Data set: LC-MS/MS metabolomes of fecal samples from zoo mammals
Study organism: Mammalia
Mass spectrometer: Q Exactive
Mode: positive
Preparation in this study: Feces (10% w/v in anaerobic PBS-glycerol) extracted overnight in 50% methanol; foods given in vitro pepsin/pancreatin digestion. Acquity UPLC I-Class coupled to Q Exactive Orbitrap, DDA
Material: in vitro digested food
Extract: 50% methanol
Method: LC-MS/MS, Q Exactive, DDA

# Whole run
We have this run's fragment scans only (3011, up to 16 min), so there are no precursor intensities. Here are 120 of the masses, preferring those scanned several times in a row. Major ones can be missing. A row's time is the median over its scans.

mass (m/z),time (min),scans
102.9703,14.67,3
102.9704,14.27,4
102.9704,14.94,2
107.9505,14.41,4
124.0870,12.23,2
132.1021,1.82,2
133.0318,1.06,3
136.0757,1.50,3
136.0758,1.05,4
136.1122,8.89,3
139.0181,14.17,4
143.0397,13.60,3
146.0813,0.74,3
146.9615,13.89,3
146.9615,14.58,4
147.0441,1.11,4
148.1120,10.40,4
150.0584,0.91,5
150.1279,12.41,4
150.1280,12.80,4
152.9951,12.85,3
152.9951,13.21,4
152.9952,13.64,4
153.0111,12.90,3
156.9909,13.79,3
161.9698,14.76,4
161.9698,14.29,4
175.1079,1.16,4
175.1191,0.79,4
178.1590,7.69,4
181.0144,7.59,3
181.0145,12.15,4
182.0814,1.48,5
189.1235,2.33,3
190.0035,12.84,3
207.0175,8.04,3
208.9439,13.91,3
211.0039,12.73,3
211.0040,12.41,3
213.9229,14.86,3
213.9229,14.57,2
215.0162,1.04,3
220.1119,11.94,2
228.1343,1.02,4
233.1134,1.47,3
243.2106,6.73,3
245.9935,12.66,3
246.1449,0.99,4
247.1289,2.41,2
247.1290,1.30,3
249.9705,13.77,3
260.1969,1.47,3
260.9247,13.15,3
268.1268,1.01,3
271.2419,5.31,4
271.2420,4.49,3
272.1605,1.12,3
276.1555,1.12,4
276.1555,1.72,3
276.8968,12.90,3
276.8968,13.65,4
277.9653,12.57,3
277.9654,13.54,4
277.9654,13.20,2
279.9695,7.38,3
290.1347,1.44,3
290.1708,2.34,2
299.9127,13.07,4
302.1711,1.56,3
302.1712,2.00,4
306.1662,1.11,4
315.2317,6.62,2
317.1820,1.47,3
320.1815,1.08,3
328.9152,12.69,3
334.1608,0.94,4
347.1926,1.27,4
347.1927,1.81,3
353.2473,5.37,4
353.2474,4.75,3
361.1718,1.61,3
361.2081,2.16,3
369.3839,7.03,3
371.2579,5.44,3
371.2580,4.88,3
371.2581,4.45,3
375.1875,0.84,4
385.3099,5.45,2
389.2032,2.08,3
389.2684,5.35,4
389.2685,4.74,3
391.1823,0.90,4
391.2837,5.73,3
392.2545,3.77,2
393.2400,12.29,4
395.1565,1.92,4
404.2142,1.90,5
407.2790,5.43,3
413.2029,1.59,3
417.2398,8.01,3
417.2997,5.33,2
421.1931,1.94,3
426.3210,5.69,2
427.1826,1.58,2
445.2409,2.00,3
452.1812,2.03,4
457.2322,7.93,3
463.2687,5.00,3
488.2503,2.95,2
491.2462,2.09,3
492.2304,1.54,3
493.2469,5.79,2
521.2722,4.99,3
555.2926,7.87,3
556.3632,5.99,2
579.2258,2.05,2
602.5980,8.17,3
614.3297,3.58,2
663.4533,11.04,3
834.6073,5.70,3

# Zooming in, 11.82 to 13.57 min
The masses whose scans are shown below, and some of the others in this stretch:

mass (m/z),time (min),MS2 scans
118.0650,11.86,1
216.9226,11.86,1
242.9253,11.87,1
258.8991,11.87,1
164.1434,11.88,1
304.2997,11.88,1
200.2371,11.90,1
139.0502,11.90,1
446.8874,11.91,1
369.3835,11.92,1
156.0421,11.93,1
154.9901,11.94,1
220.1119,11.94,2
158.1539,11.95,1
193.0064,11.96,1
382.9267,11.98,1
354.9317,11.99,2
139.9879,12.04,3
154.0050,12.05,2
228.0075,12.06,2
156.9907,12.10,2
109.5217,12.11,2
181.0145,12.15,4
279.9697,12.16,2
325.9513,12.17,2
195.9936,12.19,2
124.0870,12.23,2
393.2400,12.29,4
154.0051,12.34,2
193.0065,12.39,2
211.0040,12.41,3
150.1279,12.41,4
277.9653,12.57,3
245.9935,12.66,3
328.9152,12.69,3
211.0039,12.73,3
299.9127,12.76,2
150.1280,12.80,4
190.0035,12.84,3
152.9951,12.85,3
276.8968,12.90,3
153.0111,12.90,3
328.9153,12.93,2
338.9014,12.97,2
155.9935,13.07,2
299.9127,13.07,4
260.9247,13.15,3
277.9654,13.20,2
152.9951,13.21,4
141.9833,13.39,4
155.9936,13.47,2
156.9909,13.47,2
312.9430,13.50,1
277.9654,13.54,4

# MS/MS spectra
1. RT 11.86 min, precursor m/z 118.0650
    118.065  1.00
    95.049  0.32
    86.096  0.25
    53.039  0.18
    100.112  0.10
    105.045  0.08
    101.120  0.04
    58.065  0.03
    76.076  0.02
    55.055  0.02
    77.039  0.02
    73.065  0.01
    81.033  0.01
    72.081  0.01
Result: Ion formula C8H8N+; adduct and structure open.

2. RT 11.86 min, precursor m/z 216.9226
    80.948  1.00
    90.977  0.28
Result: Reads as inorganic or metal-containing ion.

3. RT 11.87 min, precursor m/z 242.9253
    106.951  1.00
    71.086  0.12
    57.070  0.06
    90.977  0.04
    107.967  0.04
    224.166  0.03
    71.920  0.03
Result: Reads as salt cluster ion (C3HO4F3Na2K+).

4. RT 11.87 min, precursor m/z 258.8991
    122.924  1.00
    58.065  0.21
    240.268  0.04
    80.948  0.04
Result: Reads as inorganic or metal-containing ion. This scan alone may not settle the call.

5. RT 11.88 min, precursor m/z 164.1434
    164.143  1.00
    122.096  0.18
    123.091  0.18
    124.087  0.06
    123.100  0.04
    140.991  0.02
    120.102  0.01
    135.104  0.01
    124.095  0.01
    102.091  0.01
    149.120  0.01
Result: C11H18N+; most likely C11H17N as [M+H]+. No structure assigned.

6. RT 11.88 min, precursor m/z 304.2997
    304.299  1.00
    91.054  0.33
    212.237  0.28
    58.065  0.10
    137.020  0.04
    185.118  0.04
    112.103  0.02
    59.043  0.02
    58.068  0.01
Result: Tentatively Benzododecinium, CCCCCCCCCCCC[N+](C)(C)Cc1ccccc1 or a related isomer (C21H38N, [M]+). Likely class: Benzene and substituted derivatives.
Fragment ions: 304.299: C21H38N+ precursor; 212.237: C14H30N+ (loss of C7H8); 91.054: C7H7+; 58.065: C3H8N+

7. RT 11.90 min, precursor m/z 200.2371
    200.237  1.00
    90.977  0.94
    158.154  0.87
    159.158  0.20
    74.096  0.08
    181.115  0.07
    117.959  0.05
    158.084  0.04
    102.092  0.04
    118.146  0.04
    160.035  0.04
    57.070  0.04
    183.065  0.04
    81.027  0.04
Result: Tentative composition C13H30N+.

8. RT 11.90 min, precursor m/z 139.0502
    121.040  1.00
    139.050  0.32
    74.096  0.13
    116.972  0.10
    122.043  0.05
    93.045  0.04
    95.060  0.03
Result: [M+H]+ of C6H6N2O2; best candidate, uncertain: Urocanic acid, O=C(O)C=Cc1cnc[nH]1. Likely class: Azoles.
Fragment ions: 139.050: C6H7N2O2+ precursor; 121.040: C6H5N2O+ (loss of H2O)
Possible structures for C6H6N2O2 [M+H]+ (probability): Urocanic acid, O=C(O)C=Cc1cnc[nH]1, p=56%; 2-(1H-pyrimidin-6-ylidene)acetic acid, O=C(O)C=C1C=CN=CN1, p=4%; none of these, p=40%

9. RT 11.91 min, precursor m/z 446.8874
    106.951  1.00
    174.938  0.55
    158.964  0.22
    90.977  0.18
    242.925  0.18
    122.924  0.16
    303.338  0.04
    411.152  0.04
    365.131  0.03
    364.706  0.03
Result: Reads as inorganic or metal-containing ion.

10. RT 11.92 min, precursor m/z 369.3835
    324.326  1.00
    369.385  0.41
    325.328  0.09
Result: Likely Stearamidopropyl dimethylamine, CCCCCCCCCCCCCCCCCC(=O)NCCCN(C)C or a close isomer (C23H48N2O, [M+H]+).
Fragment ions: 369.385: C23H49N2O+ precursor; 324.326: C21H42NO+ (loss of C2H7N)

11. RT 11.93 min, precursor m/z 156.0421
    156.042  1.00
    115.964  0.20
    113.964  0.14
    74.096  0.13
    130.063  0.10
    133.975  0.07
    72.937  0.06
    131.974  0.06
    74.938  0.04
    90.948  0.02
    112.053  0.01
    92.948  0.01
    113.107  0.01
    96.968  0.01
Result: Reads as inorganic or metal-containing ion. This scan alone may not settle the call.

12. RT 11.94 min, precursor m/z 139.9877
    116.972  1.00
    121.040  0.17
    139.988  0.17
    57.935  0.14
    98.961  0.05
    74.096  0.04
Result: Reads as inorganic or metal-containing ion. This scan alone may not settle the call.

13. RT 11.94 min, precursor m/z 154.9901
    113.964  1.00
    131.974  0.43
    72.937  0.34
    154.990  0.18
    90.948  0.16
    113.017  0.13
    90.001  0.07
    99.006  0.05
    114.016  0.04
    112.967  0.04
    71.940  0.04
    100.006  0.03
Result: Reads as inorganic or metal-containing ion.

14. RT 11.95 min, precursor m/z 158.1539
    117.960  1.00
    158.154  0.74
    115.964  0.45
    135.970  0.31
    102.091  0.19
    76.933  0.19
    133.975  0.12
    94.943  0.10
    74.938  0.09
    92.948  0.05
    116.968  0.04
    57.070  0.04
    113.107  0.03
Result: Tentative composition C9H20NO+. The call may need more than this one scan. Some main peaks are unassigned, so the spectrum may be mixed.

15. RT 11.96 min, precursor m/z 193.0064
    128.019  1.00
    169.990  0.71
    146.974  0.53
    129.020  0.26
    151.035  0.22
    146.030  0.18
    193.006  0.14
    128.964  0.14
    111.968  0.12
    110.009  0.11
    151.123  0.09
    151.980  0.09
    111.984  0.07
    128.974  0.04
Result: Reads as inorganic or metal-containing ion. This scan alone may not settle the call.

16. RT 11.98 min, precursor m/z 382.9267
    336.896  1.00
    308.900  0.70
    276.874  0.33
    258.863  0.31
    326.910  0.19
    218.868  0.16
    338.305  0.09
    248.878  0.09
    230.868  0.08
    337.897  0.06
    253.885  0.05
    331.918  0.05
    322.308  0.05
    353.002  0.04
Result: Reads as inorganic or metal-containing ion.

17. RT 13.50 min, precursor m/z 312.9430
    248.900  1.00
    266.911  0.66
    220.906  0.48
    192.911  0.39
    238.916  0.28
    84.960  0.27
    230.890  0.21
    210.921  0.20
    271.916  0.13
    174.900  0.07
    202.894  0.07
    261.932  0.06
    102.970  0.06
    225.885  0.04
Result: Reads as inorganic or metal-containing ion.

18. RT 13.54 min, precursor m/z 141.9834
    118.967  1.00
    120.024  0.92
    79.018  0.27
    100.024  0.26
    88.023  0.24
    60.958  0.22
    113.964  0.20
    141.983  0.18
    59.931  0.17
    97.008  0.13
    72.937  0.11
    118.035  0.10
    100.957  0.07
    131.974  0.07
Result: Low-mass fragments fit 79.018 C5H3O+.

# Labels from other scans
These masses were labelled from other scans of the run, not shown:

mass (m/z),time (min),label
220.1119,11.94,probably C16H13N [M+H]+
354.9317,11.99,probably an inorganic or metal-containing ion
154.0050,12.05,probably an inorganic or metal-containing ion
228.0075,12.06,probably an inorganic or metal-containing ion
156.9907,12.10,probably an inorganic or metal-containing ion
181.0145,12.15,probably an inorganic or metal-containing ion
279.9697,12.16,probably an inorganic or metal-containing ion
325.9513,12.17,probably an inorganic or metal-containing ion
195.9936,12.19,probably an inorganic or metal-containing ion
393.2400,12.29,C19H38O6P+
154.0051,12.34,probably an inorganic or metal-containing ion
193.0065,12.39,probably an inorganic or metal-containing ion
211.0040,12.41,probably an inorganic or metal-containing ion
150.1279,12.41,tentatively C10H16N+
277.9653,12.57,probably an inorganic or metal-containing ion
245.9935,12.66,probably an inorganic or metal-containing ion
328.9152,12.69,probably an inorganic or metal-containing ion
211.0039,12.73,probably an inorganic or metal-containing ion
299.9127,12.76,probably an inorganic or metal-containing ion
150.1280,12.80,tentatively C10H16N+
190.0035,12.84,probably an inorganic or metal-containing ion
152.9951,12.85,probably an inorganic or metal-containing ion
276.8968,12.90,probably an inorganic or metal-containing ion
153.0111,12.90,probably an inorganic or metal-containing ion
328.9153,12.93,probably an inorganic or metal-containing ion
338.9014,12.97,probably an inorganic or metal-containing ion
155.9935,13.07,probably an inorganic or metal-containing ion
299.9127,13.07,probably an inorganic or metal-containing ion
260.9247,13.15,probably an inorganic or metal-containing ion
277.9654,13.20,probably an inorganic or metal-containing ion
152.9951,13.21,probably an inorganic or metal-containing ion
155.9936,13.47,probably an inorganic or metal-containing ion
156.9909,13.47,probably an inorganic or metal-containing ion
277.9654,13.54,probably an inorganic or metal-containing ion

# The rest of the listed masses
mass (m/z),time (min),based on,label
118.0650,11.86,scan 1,probably C8H8N+
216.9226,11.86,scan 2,probably an inorganic or metal-containing ion
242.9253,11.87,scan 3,probably a salt cluster ion
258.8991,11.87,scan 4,probably an inorganic or metal-containing ion
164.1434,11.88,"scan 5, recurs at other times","probably C11H17N [M+H]+ (perhaps background, or a peak's tail)"
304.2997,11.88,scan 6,"tentatively Benzododecinium or an isomer, C21H38N [M]+, usually a lab contaminant"
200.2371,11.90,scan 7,tentatively C13H30N+
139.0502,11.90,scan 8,"tentatively Urocanic acid, C6H6N2O2 [M+H]+"
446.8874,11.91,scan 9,probably an inorganic or metal-containing ion
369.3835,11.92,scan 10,"likely Stearamidopropyl dimethylamine or an isomer, C23H48N2O [M+H]+, usually a lab contaminant"
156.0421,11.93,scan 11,probably an inorganic or metal-containing ion
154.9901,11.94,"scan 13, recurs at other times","probably an inorganic or metal-containing ion (perhaps background, or a peak's tail)"
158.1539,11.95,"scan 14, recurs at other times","tentatively C9H20NO+ (the spectrum may be mixed) (perhaps background, or a peak's tail)"
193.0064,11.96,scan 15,probably an inorganic or metal-containing ion
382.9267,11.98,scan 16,probably an inorganic or metal-containing ion
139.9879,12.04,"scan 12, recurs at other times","probably an inorganic or metal-containing ion (perhaps background, or a peak's tail)"
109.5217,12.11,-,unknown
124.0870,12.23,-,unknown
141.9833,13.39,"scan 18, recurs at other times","unknown (perhaps background, or a peak's tail)"
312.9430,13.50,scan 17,probably an inorganic or metal-containing ion